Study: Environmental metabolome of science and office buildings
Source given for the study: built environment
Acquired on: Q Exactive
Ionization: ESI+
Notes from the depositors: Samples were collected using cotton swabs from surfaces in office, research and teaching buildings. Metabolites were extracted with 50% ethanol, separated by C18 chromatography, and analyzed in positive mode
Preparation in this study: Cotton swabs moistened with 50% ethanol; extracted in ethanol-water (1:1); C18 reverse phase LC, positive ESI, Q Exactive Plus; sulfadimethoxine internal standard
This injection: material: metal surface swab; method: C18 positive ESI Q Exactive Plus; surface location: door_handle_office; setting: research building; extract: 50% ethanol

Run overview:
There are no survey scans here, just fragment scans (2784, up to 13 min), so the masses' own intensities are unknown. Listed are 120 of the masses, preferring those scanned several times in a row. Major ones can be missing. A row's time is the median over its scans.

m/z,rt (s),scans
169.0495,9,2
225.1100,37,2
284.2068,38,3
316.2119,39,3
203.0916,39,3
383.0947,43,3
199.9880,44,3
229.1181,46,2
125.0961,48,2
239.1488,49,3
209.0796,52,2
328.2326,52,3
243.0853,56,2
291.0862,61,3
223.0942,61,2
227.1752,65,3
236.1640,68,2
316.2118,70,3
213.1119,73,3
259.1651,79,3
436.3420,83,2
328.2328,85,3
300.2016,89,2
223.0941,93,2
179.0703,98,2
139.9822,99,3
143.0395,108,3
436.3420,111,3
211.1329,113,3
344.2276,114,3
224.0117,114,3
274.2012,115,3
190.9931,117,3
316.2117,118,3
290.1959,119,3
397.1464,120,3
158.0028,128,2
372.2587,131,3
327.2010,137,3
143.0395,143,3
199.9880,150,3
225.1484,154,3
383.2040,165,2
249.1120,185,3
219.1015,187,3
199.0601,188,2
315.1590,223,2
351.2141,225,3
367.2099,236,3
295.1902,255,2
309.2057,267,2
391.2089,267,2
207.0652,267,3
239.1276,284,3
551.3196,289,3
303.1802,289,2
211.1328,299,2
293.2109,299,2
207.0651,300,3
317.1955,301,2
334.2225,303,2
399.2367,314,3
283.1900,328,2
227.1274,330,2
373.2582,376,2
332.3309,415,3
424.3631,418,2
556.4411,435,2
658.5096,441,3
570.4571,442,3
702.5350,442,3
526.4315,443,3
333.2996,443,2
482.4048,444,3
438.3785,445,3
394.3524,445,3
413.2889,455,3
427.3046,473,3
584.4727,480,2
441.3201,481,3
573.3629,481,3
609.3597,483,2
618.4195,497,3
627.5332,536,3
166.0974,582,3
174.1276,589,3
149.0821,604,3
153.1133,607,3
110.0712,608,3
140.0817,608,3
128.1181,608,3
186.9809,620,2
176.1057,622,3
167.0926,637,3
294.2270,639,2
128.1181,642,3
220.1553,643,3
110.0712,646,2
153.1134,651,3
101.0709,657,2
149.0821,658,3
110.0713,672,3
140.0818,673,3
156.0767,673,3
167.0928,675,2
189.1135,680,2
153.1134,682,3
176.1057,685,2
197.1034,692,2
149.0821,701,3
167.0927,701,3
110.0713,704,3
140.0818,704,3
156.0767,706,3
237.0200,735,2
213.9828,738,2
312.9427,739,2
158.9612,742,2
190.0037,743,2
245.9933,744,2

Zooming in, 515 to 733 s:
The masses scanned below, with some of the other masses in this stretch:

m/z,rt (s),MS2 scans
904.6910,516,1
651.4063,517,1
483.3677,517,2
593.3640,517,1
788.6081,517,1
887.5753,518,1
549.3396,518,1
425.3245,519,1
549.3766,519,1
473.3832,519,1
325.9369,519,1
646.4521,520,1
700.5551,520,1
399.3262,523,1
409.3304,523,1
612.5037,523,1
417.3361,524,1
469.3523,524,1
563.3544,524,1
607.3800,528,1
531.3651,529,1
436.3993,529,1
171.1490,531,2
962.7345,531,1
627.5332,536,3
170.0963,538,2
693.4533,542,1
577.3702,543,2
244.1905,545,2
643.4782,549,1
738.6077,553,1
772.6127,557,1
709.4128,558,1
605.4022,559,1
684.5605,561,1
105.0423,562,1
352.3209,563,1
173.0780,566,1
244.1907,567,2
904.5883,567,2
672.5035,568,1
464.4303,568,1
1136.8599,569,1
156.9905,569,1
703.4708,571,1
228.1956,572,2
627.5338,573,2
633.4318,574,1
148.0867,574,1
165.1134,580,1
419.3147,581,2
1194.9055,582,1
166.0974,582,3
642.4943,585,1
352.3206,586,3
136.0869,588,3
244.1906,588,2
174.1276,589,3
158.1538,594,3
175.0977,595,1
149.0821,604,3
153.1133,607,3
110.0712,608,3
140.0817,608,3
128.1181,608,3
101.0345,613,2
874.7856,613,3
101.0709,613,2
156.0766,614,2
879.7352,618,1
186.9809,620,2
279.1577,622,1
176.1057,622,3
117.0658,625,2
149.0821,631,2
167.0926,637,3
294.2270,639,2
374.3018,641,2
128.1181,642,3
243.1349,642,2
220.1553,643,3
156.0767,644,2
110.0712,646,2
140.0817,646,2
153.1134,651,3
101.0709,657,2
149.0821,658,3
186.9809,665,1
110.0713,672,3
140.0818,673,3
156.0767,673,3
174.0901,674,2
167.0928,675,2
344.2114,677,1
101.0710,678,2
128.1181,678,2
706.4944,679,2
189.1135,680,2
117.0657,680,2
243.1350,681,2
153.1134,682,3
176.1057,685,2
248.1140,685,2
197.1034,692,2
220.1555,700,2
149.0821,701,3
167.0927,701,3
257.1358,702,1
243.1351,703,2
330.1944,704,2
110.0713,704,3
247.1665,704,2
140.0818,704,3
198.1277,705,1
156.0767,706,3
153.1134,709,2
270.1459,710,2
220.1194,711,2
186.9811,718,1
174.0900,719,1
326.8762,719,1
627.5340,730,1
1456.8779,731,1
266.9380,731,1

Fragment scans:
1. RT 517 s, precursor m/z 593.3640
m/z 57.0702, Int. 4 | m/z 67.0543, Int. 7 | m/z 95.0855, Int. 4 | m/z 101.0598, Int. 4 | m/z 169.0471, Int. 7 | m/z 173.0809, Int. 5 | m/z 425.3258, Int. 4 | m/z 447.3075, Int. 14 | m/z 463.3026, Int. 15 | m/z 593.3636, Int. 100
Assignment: Ion formula probably C31H54NaO9+. Confidence 0.56.
Fragment ions:
593.3636 precursor
463.3026 C25H44NaO6+
447.3075 C25H44NaO5+
425.3258 C25H45O5+
173.0809 C8H13O4+
169.0471 C6H10NaO4+
101.0598 C5H9O2+
95.0855 C7H11+
67.0543 C5H7+
57.0702 C4H9+

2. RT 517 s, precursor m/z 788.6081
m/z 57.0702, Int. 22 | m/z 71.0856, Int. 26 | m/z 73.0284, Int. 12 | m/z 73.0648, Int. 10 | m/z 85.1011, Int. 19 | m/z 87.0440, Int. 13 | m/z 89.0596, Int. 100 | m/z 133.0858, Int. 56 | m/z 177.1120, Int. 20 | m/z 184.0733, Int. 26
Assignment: Tentatively CCCCCCCCCCCCCCCCOCCOCCOCCOCCOCCOCCOCCOCCOCCOCCOCCOCCO or a related isomer (C40H82O13, [M+NH4]+). Confidence 0.54. Likely class: Organooxygen compounds.
Fragment ions:
177.1120 C8H17O4+
133.0858 C6H13O3+
89.0596 C4H9O2+
87.0440 C4H7O2+
85.1011 C6H13+
73.0648 C4H9O+
73.0284 C3H5O2+
71.0856 C5H11+
57.0702 C4H9+

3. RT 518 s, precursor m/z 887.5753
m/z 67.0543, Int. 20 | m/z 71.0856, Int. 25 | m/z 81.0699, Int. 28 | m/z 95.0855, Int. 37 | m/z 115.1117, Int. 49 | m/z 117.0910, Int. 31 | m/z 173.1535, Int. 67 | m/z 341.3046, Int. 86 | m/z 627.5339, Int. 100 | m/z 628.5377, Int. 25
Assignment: By mass alone: 173.1535 C10H21O2+, 117.0910 C6H13O2+, 115.1117 C7H15O+, 95.0855 C7H11+, 81.0699 C6H9+, 71.0856 C5H11+, 67.0543 C5H7+.

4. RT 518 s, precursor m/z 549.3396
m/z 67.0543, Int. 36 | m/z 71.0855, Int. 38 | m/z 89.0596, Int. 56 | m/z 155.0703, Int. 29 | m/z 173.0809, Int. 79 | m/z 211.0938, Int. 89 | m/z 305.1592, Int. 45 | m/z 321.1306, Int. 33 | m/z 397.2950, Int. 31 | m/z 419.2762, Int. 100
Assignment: Formula candidates: C29H50NaO8+ 0.14. By mass alone: 173.0809 C8H13O4+, 155.0703 C8H11O3+, 89.0596 C4H9O2+, 71.0855 C5H11+, 67.0543 C5H7+. Possible markers: 89.0596 (polyethylene glycol unit).

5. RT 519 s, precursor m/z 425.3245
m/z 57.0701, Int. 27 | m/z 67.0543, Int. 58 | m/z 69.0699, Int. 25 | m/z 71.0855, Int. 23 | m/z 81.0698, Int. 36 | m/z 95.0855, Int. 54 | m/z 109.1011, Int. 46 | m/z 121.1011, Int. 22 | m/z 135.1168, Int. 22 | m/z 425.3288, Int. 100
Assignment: Formula candidates: C25H45O5+ 0.45. By mass alone: 135.1168 C10H15+, 121.1011 C9H13+, 109.1011 C8H13+, 95.0855 C7H11+, 81.0698 C6H9+, 71.0855 C5H11+, 69.0699 C5H9+, 67.0543 C5H7+, 57.0701 C4H9+.

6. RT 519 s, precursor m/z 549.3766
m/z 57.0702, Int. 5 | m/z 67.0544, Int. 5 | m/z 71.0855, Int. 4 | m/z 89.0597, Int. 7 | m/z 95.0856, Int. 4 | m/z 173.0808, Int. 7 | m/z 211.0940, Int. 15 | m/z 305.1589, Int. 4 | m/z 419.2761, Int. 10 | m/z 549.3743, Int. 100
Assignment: Ion formula probably C30H54NaO7+.
Fragment ions:
549.3743 precursor
419.2761 C23H40NaO5+
305.1589 C14H25O7+
211.0940 C9H16NaO4+
173.0808 C8H13O4+
95.0856 C7H11+
71.0855 C5H11+
67.0544 C5H7+
57.0702 C4H9+

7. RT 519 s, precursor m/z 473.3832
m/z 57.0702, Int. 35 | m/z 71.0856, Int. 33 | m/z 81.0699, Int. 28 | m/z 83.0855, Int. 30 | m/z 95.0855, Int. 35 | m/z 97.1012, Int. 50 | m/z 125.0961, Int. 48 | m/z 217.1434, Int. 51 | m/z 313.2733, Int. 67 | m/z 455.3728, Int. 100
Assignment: Ion formula probably C27H53O6+.
Fragment ions:
455.3728 C27H51O5+
313.2733 C19H37O3+
217.1434 C11H21O4+
125.0961 C8H13O+
97.1012 C7H13+
95.0855 C7H11+
83.0855 C6H11+
81.0699 C6H9+
71.0856 C5H11+
57.0702 C4H9+

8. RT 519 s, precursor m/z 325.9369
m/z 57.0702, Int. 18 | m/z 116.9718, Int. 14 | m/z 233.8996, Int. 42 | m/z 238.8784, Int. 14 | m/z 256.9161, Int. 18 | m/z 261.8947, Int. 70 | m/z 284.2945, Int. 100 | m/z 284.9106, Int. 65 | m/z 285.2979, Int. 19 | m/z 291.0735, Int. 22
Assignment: Reads as inorganic or metal-containing ion. Confidence 0.80.

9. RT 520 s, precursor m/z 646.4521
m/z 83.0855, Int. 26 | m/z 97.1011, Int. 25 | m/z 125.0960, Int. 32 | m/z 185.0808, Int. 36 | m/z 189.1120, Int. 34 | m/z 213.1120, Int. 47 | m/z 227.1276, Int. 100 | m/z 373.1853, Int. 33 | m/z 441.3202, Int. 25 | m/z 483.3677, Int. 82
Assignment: Ion formula probably C34H64NO10+.
Fragment ions:
483.3677 C28H51O6+
441.3202 C25H45O6+
373.1853 C18H29O8+
227.1276 C12H19O4+
213.1120 C11H17O4+
189.1120 C9H17O4+
185.0808 C9H13O4+
125.0960 C8H13O+
97.1011 C7H13+
83.0855 C6H11+

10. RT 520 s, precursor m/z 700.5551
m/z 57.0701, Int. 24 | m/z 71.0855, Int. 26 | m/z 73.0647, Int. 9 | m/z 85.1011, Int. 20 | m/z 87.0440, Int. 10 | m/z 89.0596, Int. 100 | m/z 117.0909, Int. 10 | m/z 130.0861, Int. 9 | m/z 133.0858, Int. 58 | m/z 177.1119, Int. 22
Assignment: Tentatively CCCCCCCCCCCCCCCCOCCOCCOCCOCCOCCOCCOCCOCCOCCOCCO or a related isomer (C36H74O11, [M+NH4]+). Confidence 0.52. Likely class: Organooxygen compounds.
Fragment ions:
177.1119 C8H17O4+
133.0858 C6H13O3+
117.0909 C6H13O2+
89.0596 C4H9O2+
87.0440 C4H7O2+
85.1011 C6H13+
73.0647 C4H9O+
71.0855 C5H11+
57.0701 C4H9+
Candidates for C36H74O11 [M+NH4]+, with the chance of each:
CCCCCCCCCCCCCCCCOCCOCCOCCOCCOCCOCCOCCOCCOCCOCCO: 40%
not listed: 60%

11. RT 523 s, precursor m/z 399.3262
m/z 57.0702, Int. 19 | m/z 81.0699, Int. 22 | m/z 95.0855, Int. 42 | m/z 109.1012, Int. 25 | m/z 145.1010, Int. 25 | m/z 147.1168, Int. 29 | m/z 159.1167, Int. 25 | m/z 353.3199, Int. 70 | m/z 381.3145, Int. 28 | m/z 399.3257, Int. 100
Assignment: Ion formula C27H43O2+; adduct and structure open. Confidence 1.00.
Fragment ions:
399.3257 precursor
381.3145 C27H41O+
353.3199 C26H41+
159.1167 C12H15+
147.1168 C11H15+
145.1010 C11H13+
109.1012 C8H13+
95.0855 C7H11+
81.0699 C6H9+
57.0702 C4H9+

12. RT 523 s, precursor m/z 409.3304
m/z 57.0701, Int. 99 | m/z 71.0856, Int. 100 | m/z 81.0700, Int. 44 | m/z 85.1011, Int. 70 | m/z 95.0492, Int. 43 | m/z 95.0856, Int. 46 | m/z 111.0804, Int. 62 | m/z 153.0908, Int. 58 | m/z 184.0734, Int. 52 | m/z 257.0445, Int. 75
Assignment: By mass alone: 111.0804 C7H11O+, 95.0856 C7H11+, 95.0492 C6H7O+, 85.1011 C6H13+, 81.0700 C6H9+, 71.0856 C5H11+, 57.0701 C4H9+.

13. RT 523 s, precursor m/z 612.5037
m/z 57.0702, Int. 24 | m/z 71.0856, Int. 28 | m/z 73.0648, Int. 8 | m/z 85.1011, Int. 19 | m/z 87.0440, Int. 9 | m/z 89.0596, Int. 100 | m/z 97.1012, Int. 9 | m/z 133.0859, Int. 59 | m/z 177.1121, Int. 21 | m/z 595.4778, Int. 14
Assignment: Tentatively CCCCCCCCCCCCCCCCOCCOCCOCCOCCOCCOCCOCCOCCO or a related isomer (C32H66O9, [M+NH4]+). Confidence 0.68. Likely class: Organooxygen compounds.
Fragment ions:
595.4778 C32H67O9+
97.1012 C7H13+
87.0440 C4H7O2+
85.1011 C6H13+
73.0648 C4H9O+
71.0856 C5H11+
57.0702 C4H9+

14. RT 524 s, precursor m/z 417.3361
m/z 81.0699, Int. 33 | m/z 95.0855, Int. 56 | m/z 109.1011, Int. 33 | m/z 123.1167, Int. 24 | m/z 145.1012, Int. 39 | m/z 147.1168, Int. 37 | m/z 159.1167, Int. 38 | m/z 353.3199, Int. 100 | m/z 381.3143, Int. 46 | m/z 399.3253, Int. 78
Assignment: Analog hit: Deoxycholic acid | CC(CCC(=O)O)C1CCC2C3CCC4CC(O)CCC4(C)C3CC(O)C12C | [M+H-H2O]+ | delta +42.0470 | +C3H6. Ion formula C27H45O3+. The scaffold is a hypothesis.
Fragment ions:
399.3253 C27H43O2+
381.3143 C27H41O+
353.3199 C26H41+
159.1167 C12H15+
147.1168 C11H15+
145.1012 C11H13+
123.1167 C9H15+
109.1011 C8H13+
95.0855 C7H11+
81.0699 C6H9+

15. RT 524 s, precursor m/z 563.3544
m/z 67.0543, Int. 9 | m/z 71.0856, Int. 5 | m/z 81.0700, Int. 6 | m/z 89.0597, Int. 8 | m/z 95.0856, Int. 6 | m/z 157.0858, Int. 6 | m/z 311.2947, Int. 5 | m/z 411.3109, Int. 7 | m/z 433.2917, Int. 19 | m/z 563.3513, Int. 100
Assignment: By mass alone: 157.0858 C8H13O3+, 95.0856 C7H11+, 89.0597 C4H9O2+, 81.0700 C6H9+, 71.0856 C5H11+, 67.0543 C5H7+. Possible markers: 89.0597 (polyethylene glycol unit).

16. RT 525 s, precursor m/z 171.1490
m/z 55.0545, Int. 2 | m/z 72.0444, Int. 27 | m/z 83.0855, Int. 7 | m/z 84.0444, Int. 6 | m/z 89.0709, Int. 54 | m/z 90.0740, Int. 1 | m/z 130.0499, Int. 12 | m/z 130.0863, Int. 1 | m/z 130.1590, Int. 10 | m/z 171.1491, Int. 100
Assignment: C9H19N2O+; most likely C9H18N2O as [M+H]+. No structure assigned. Confidence 0.91.
Fragment ions:
171.1491 precursor
89.0709 C3H9N2O+
84.0444 C4H6NO+
83.0855 C6H11+
72.0444 C3H6NO+
Candidates for C9H18N2O [M+H]+, with the chance of each:
3-Cyclohexyl-1,1-dimethylurea, CN(C)C(=O)NC1CCCCC1: 14%
not listed: 86%

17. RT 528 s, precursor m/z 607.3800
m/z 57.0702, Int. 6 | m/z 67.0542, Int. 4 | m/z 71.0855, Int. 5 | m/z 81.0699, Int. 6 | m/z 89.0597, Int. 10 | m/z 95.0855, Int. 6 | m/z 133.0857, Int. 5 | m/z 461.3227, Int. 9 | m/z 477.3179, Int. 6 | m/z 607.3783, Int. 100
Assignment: Precursor loses C6H10O4 to 461.3227. By mass alone: 133.0857 C6H13O3+, 95.0855 C7H11+, 89.0597 C4H9O2+, 81.0699 C6H9+, 71.0855 C5H11+, 67.0542 C5H7+, 57.0702 C4H9+. Possible markers: 133.0857 (polyethylene glycol unit), 89.0597 (polyethylene glycol unit).

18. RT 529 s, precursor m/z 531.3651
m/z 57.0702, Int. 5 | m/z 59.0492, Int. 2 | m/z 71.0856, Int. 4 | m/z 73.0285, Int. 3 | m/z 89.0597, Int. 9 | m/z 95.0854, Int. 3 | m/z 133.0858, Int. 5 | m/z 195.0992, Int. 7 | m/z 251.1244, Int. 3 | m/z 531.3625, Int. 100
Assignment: C30H52NaO6+; most likely C30H52O6 as [M+Na]+. No structure assigned. Confidence 0.95. Likely class: Glycerolipids.
Fragment ions:
531.3625 precursor
251.1244 C12H20NaO4+
195.0992 C9H16NaO3+
95.0854 C7H11+
73.0285 C3H5O2+
71.0856 C5H11+
59.0492 C3H7O+
57.0702 C4H9+

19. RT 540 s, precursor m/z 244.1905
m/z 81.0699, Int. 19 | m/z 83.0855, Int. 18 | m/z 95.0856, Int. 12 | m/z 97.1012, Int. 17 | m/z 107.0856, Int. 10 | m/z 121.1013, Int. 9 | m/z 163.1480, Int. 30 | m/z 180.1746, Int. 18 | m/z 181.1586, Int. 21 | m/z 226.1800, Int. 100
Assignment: C13H26NO3+; most likely C13H25NO3 as [M+H]+. No structure assigned. Confidence 0.97. Likely class: Fatty Acyls.
Fragment ions:
226.1800 C13H24NO2+
181.1586 C12H21O+
180.1746 C12H22N+
163.1480 C12H19+
121.1013 C9H13+
107.0856 C8H11+
97.1012 C7H13+
95.0856 C7H11+
83.0855 C6H11+
81.0699 C6H9+
Candidates for C13H25NO3 [M+H]+, with the chance of each:
13-amino-13-oxotridecanoic acid, NC(=O)CCCCCCCCCCCC(=O)O (in silico): 21%
not listed: 79%

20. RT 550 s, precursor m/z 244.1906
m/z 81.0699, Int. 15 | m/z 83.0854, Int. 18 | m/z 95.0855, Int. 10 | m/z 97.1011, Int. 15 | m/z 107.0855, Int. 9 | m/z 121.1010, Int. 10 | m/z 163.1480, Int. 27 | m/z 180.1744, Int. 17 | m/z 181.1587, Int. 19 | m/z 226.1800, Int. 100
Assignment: C13H26NO3+; most likely C13H25NO3 as [M+H]+. No structure assigned. Confidence 0.97. Likely class: Fatty Acyls.
Fragment ions:
226.1800 C13H24NO2+
181.1587 C12H21O+
180.1744 C12H22N+
163.1480 C12H19+
121.1010 C9H13+
107.0855 C8H11+
97.1011 C7H13+
95.0855 C7H11+
83.0854 C6H11+
81.0699 C6H9+
Candidates for C13H25NO3 [M+H]+, with the chance of each:
13-amino-13-oxotridecanoic acid, NC(=O)CCCCCCCCCCCC(=O)O (in silico): 21%
not listed: 79%

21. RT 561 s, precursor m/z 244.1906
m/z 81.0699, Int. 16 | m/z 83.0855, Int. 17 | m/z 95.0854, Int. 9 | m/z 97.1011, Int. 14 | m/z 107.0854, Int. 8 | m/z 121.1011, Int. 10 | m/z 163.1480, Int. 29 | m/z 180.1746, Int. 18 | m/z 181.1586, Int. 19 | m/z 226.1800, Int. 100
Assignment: C13H26NO3+; most likely C13H25NO3 as [M+H]+. No structure assigned. Confidence 0.98. Likely class: Fatty Acyls.
Fragment ions:
226.1800 C13H24NO2+
181.1586 C12H21O+
180.1746 C12H22N+
163.1480 C12H19+
121.1011 C9H13+
107.0854 C8H11+
97.1011 C7H13+
95.0854 C7H11+
83.0855 C6H11+
81.0699 C6H9+
Candidates for C13H25NO3 [M+H]+, with the chance of each:
13-amino-13-oxotridecanoic acid, NC(=O)CCCCCCCCCCCC(=O)O (in silico): 21%
not listed: 79%

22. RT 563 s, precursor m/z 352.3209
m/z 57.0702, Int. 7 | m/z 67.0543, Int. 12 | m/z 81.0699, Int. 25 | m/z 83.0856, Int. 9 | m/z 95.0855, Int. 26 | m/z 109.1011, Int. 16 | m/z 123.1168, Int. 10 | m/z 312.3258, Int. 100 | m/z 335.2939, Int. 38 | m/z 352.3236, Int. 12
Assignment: Ion formula C22H42NO2+; adduct and structure open. Confidence 0.98.
Fragment ions:
352.3236 precursor
335.2939 C22H39O2+
123.1168 C9H15+
109.1011 C8H13+
95.0855 C7H11+
83.0856 C6H11+
81.0699 C6H9+
67.0543 C5H7+
57.0702 C4H9+

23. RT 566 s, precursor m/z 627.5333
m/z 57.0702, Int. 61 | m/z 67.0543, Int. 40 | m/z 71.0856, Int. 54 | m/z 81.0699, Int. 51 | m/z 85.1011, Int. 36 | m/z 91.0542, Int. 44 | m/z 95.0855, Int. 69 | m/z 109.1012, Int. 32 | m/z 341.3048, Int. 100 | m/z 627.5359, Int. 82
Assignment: Ion formula probably C41H71O4+. Confidence 0.51.
Fragment ions:
627.5359 precursor
341.3048 C21H41O3+
109.1012 C8H13+
95.0855 C7H11+
91.0542 C7H7+
85.1011 C6H13+
81.0699 C6H9+
71.0856 C5H11+
67.0543 C5H7+
57.0702 C4H9+

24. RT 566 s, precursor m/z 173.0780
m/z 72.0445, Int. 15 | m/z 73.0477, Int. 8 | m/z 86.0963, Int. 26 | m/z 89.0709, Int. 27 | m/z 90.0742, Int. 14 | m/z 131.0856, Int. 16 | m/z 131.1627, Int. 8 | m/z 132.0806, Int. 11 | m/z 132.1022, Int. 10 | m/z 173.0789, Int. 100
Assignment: Unknown.

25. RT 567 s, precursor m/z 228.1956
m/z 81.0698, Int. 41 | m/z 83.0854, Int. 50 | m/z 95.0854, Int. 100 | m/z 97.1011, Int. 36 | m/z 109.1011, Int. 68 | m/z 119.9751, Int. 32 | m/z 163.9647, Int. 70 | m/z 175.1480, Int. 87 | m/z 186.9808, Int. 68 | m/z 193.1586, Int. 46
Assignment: Ion formula C13H26NO2+; adduct and structure open. Confidence 0.99.
Fragment ions:
193.1586 C13H21O+
175.1480 C13H19+
109.1011 C8H13+
97.1011 C7H13+
95.0854 C7H11+
83.0854 C6H11+
81.0698 C6H9+

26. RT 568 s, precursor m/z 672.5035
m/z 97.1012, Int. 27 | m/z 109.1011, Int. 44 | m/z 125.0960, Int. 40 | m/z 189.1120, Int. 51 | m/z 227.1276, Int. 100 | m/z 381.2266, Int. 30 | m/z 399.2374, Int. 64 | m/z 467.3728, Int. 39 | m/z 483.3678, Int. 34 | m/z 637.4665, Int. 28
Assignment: Ion formula probably C37H70NO9+.
Fragment ions:
637.4665 C37H65O8+
483.3678 C28H51O6+
467.3728 C28H51O5+
399.2374 C21H35O7+
227.1276 C12H19O4+
189.1120 C9H17O4+
125.0960 C8H13O+
109.1011 C8H13+
97.1012 C7H13+

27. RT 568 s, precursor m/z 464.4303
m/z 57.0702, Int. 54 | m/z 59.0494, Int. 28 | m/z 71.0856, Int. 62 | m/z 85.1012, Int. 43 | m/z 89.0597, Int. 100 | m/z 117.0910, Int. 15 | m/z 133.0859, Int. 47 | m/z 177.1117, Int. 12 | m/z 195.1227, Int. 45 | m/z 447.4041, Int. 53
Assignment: Tentatively 2-[2-[2-(2-octadecoxyethoxy)ethoxy]ethoxy]ethanol, CCCCCCCCCCCCCCCCCCOCCOCCOCCOCCO or a related isomer (C26H54O5, [M+NH4]+). Confidence 0.52. Likely class: Organooxygen compounds.
Fragment ions:
447.4041 C26H55O5+
195.1227 C8H19O5+
117.0910 C6H13O2+
85.1012 C6H13+
71.0856 C5H11+
59.0494 C3H7O+
57.0702 C4H9+
Candidates for C26H54O5 [M+NH4]+, with the chance of each:
2-[2-[2-(2-octadecoxyethoxy)ethoxy]ethoxy]ethanol, CCCCCCCCCCCCCCCCCCOCCOCCOCCOCCO: 42%
not listed: 58%

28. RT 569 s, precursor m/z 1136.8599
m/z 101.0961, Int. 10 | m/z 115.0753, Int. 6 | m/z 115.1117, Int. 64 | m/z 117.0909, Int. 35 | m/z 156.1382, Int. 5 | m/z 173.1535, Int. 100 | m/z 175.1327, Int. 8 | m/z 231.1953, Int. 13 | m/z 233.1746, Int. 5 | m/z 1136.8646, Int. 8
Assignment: By mass alone: 173.1535 C10H21O2+, 156.1382 C9H18NO+, 117.0909 C6H13O2+, 115.1117 C7H15O+, 115.0753 C6H11O2+, 101.0961 C6H13O+.

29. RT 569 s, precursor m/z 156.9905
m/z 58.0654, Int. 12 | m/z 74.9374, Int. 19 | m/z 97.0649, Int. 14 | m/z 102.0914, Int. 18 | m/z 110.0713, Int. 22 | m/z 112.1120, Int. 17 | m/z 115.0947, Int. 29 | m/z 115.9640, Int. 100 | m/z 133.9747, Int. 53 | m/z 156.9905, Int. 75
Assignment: Not annotated.

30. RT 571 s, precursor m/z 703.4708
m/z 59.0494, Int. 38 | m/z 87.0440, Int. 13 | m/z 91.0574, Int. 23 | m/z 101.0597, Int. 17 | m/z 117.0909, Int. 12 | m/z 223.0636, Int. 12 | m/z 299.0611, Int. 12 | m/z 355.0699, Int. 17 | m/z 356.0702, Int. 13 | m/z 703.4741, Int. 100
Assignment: Reads as siloxane background ion. This scan alone may not settle the call. Confidence 0.93.

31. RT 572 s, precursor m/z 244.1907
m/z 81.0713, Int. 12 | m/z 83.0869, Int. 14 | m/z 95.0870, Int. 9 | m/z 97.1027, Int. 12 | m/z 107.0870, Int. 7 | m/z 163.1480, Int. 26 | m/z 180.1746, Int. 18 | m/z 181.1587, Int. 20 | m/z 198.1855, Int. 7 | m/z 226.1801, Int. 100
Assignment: C13H26NO3+; most likely C13H25NO3 as [M+H]+. No structure assigned. Confidence 0.96. Likely class: Fatty Acyls.
Fragment ions:
226.1801 C13H24NO2+
198.1855 C12H24NO+
181.1587 C12H21O+
180.1746 C12H22N+
163.1480 C12H19+
Candidates for C13H25NO3 [M+H]+, with the chance of each:
13-amino-13-oxotridecanoic acid, NC(=O)CCCCCCCCCCCC(=O)O (in silico): 21%
not listed: 79%

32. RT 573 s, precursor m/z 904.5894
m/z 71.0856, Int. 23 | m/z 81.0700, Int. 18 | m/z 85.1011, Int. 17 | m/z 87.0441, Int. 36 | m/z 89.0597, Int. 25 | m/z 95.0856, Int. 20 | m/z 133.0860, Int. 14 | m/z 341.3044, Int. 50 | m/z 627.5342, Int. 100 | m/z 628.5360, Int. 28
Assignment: Fragments are those of a phosphatidylinositol. Mass fits PI 38:4, C47H83O13P, as [M+NH4]+. Sum composition; the individual chains are not resolved.
Fragment ions:
627.5342 C41H71O4+
341.3044 C21H41O3+
95.0856 C7H11+
87.0441 C4H7O2+
85.1011 C6H13+
81.0700 C6H9+
71.0856 C5H11+

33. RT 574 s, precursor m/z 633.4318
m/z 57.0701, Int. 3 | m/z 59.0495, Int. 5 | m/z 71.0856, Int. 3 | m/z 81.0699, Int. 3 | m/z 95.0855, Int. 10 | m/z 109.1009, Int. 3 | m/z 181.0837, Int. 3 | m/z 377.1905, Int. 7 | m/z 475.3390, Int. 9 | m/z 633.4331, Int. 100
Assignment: Formula candidates: C32H61N2O10+ 0.21. By mass alone: 109.1009 C8H13+, 95.0855 C7H11+, 81.0699 C6H9+, 71.0856 C5H11+, 59.0495 C3H7O+, 57.0701 C4H9+.

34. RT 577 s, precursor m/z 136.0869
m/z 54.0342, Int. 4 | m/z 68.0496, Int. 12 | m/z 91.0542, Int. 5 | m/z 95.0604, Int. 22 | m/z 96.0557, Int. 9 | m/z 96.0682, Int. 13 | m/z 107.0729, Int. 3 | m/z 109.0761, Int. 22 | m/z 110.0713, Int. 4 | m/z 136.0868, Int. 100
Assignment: Ion formula C7H10N3+; adduct and structure open. Confidence 1.00.
Fragment ions:
136.0868 precursor
110.0713 C5H8N3+
109.0761 C6H9N2+
96.0557 C4H6N3+
95.0604 C5H7N2+
68.0496 C4H6N+
54.0342 C3H4N+

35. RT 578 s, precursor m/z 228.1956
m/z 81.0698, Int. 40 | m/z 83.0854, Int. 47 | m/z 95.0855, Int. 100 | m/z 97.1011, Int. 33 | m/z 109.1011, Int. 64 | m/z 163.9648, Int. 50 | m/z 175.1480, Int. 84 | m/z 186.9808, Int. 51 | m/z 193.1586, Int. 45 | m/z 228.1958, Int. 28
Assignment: Ion formula C13H26NO2+; adduct and structure open. Confidence 0.99.
Fragment ions:
228.1958 precursor
193.1586 C13H21O+
175.1480 C13H19+
109.1011 C8H13+
97.1011 C7H13+
95.0855 C7H11+
83.0854 C6H11+
81.0698 C6H9+

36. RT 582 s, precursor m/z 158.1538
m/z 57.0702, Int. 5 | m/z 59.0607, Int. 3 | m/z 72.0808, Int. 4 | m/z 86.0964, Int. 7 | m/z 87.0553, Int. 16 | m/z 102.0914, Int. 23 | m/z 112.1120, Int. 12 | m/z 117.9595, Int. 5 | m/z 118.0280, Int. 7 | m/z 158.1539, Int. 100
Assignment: C9H20NO+; most likely C9H19NO as [M+H]+. No structure assigned. Confidence 0.95.
Fragment ions:
158.1539 precursor
112.1120 C7H14N+
102.0914 C5H12NO+
86.0964 C5H12N+
72.0808 C4H10N+
57.0702 C4H9+

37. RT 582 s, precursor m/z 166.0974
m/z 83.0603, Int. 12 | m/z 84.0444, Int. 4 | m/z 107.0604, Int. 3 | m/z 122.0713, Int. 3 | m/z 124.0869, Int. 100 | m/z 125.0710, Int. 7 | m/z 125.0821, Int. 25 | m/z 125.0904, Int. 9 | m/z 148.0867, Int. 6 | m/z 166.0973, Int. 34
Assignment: C8H12N3O+; most likely C8H11N3O as [M+H]+. No structure assigned. Confidence 0.90.
Fragment ions:
166.0973 precursor
148.0867 C8H10N3+
125.0710 C6H9N2O+
124.0869 C6H10N3+
84.0444 C4H6NO+
83.0603 C4H7N2+
Candidates for C8H11N3O [M+H]+, with the chance of each:
N-(2,5-dimethylpyrimidin-4-yl)acetamide, CC(=O)Nc1nc(C)ncc1C (in silico): 9%
CC(=O)Nc1cnc(C)nc1C (in silico): 4%
CC(=O)Nc1nc(C)cnc1C (in silico): 4%
not listed: 83%

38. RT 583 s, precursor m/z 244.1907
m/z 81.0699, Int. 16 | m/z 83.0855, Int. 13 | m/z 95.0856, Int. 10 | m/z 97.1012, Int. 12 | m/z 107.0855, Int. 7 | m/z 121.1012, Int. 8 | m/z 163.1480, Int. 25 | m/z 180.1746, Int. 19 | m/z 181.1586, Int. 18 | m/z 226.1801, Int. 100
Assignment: C13H26NO3+; most likely C13H25NO3 as [M+H]+. No structure assigned. Confidence 0.97. Likely class: Fatty Acyls.
Fragment ions:
226.1801 C13H24NO2+
181.1586 C12H21O+
180.1746 C12H22N+
163.1480 C12H19+
121.1012 C9H13+
107.0855 C8H11+
97.1012 C7H13+
95.0856 C7H11+
83.0855 C6H11+
81.0699 C6H9+
Candidates for C13H25NO3 [M+H]+, with the chance of each:
13-amino-13-oxotridecanoic acid, NC(=O)CCCCCCCCCCCC(=O)O (in silico): 21%
not listed: 79%

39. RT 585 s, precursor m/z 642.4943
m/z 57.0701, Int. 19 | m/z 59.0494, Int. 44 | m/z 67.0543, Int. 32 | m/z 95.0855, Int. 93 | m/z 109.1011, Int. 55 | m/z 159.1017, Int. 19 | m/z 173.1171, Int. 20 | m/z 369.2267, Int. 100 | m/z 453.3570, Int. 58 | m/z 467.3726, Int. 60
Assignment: C36H68NO8+; most likely C36H64O8 as [M+NH4]+. No structure assigned. Confidence 0.80. Likely class: Glycerolipids.
Fragment ions:
467.3726 C28H51O5+
453.3570 C27H49O5+
369.2267 C20H33O6+
173.1171 C9H17O3+
159.1017 C8H15O3+
109.1011 C8H13+
95.0855 C7H11+
67.0543 C5H7+
59.0494 C3H7O+
57.0701 C4H9+

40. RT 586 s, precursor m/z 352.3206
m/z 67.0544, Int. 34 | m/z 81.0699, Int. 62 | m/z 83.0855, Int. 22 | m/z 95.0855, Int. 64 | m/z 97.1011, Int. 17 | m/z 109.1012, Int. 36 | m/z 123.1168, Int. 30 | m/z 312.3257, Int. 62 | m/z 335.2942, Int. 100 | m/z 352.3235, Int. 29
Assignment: Ion formula C22H42NO2+; adduct and structure open. Confidence 0.98.
Fragment ions:
352.3235 precursor
335.2942 C22H39O2+
123.1168 C9H15+
109.1012 C8H13+
97.1011 C7H13+
95.0855 C7H11+
83.0855 C6H11+
81.0699 C6H9+
67.0544 C5H7+

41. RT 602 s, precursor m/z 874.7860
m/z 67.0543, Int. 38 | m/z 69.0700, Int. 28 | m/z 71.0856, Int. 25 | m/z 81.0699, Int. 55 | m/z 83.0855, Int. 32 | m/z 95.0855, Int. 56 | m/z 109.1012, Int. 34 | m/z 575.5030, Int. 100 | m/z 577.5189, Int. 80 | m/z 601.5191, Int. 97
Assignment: Lipid: TG 52:3 (C55H100O6, [M+NH4]+).
Fragment ions:
601.5191 C39H69O4+
577.5189 C37H69O4+
575.5030 C37H67O4+
109.1012 C8H13+
95.0855 C7H11+
83.0855 C6H11+
81.0699 C6H9+
71.0856 C5H11+
69.0700 C5H9+
67.0543 C5H7+

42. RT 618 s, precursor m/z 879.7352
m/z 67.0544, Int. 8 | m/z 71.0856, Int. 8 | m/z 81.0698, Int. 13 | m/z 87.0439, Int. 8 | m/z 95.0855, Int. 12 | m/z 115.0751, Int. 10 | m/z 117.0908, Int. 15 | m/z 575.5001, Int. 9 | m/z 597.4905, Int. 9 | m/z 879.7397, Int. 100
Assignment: By mass alone: 117.0908 C6H13O2+, 115.0751 C6H11O2+, 95.0855 C7H11+, 87.0439 C4H7O2+, 81.0698 C6H9+, 71.0856 C5H11+, 67.0544 C5H7+.

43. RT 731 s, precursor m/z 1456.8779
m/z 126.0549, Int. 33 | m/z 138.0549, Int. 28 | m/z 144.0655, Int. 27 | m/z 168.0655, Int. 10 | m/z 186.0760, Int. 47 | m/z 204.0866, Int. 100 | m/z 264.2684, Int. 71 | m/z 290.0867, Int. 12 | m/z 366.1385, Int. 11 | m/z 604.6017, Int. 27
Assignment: By mass alone: 168.0655 C8H10NO3+, 144.0655 C6H10NO3+, 138.0549 C7H8NO2+, 126.0549 C6H8NO2+.

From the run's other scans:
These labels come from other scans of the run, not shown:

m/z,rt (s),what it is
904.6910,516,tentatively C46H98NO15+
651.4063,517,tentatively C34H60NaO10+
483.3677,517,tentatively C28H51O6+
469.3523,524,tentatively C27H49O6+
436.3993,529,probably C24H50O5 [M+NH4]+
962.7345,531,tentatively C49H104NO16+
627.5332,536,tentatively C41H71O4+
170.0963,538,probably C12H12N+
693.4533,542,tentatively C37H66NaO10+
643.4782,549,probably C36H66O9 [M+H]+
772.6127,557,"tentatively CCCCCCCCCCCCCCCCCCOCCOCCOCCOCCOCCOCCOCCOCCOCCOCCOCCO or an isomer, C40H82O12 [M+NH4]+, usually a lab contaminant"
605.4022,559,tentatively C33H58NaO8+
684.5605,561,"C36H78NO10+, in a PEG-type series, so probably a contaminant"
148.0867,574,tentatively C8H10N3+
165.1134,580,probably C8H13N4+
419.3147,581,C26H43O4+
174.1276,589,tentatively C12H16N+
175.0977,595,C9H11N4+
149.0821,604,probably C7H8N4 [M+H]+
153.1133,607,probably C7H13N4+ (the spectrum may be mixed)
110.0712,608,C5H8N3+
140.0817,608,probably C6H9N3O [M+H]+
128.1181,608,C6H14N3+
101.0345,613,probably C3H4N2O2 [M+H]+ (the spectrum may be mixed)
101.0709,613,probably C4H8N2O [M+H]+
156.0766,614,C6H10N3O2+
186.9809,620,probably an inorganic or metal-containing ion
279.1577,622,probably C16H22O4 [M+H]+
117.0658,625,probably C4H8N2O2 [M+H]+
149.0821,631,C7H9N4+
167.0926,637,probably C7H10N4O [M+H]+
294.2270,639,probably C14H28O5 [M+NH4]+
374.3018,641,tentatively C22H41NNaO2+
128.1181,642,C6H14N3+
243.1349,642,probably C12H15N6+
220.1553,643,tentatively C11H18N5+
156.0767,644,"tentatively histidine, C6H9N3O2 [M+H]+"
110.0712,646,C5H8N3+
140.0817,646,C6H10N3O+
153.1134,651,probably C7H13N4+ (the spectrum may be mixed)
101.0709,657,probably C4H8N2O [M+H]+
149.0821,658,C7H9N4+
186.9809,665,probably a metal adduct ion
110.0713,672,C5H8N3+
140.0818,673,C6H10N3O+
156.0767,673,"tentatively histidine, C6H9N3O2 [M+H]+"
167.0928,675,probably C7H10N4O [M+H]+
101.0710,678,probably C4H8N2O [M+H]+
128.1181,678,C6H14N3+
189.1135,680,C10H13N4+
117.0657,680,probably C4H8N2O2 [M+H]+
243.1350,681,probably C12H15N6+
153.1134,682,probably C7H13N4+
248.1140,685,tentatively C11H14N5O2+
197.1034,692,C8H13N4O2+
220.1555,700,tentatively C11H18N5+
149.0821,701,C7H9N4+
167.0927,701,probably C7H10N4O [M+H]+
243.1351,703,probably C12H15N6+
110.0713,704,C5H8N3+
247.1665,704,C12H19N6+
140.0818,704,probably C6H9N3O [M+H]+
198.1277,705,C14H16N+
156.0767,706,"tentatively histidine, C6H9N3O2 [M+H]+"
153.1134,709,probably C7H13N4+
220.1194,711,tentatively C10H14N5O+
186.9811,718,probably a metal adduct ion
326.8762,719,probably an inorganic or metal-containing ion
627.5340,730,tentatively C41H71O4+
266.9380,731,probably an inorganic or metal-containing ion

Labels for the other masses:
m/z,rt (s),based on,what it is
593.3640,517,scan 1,tentatively C31H54NaO9+
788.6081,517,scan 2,"tentatively CCCCCCCCCCCCCCCCOCCOCCOCCOCCOCCOCCOCCOCCOCCOCCOCCOCCO or an isomer, C40H82O13 [M+NH4]+, usually a lab contaminant"
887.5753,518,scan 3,unknown
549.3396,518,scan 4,unknown
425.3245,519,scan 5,unknown
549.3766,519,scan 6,tentatively C30H54NaO7+
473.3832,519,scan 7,tentatively C27H53O6+
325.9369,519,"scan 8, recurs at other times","probably an inorganic or metal-containing ion (perhaps background, or a peak's tail)"
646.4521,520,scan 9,tentatively C34H64NO10+
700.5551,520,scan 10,"tentatively CCCCCCCCCCCCCCCCOCCOCCOCCOCCOCCOCCOCCOCCOCCOCCO or an isomer, C36H74O11 [M+NH4]+, usually a lab contaminant"
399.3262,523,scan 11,C27H43O2+
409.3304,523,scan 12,unknown
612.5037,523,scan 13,"tentatively CCCCCCCCCCCCCCCCOCCOCCOCCOCCOCCOCCOCCOCCO or an isomer, C32H66O9 [M+NH4]+, usually a lab contaminant"
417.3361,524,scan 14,C27H45O3+
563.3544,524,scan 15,unknown
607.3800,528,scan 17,unknown
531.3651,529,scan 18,probably C30H52O6 [M+Na]+
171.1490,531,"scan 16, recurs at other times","probably C9H18N2O [M+H]+ (perhaps background, or a peak's tail)"
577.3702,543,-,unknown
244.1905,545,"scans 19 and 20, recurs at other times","probably C13H25NO3 [M+H]+ (perhaps background, or a peak's tail)"
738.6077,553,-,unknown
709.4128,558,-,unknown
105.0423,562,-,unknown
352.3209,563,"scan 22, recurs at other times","C22H42NO2+ (perhaps background, or a peak's tail)"
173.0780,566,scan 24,unknown
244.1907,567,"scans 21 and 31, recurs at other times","probably C13H25NO3 [M+H]+ (perhaps background, or a peak's tail)"
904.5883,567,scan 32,"PI 38:4, C47H83O13P [M+NH4]+"
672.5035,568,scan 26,tentatively C37H70NO9+
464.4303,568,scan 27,"tentatively 2-[2-[2-(2-octadecoxyethoxy)ethoxy]ethoxy]ethanol or an isomer, C26H54O5 [M+NH4]+, usually a lab contaminant"
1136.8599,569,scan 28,unknown
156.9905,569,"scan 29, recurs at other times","unknown (perhaps background, or a peak's tail)"
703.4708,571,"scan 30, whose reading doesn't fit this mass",unknown
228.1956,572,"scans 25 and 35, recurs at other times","C13H26NO2+ (perhaps background, or a peak's tail)"
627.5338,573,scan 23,tentatively C41H71O4+
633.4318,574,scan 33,unknown
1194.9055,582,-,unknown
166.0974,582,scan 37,probably C8H11N3O [M+H]+
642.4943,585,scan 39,probably C36H64O8 [M+NH4]+
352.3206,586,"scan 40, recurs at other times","C22H42NO2+ (perhaps background, or a peak's tail)"
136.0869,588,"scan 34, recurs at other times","C7H10N3+ (perhaps background, or a peak's tail)"
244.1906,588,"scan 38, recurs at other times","probably C13H25NO3 [M+H]+ (perhaps background, or a peak's tail)"
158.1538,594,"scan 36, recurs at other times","probably C9H19NO [M+H]+ (perhaps background, or a peak's tail)"
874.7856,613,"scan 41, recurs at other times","TG 52:3, C55H100O6 [M+NH4]+ (perhaps background, or a peak's tail)"
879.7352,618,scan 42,unknown
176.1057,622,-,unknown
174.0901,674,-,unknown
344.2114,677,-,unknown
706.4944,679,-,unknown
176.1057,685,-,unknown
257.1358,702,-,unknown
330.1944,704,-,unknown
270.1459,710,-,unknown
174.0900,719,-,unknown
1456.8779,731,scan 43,unknown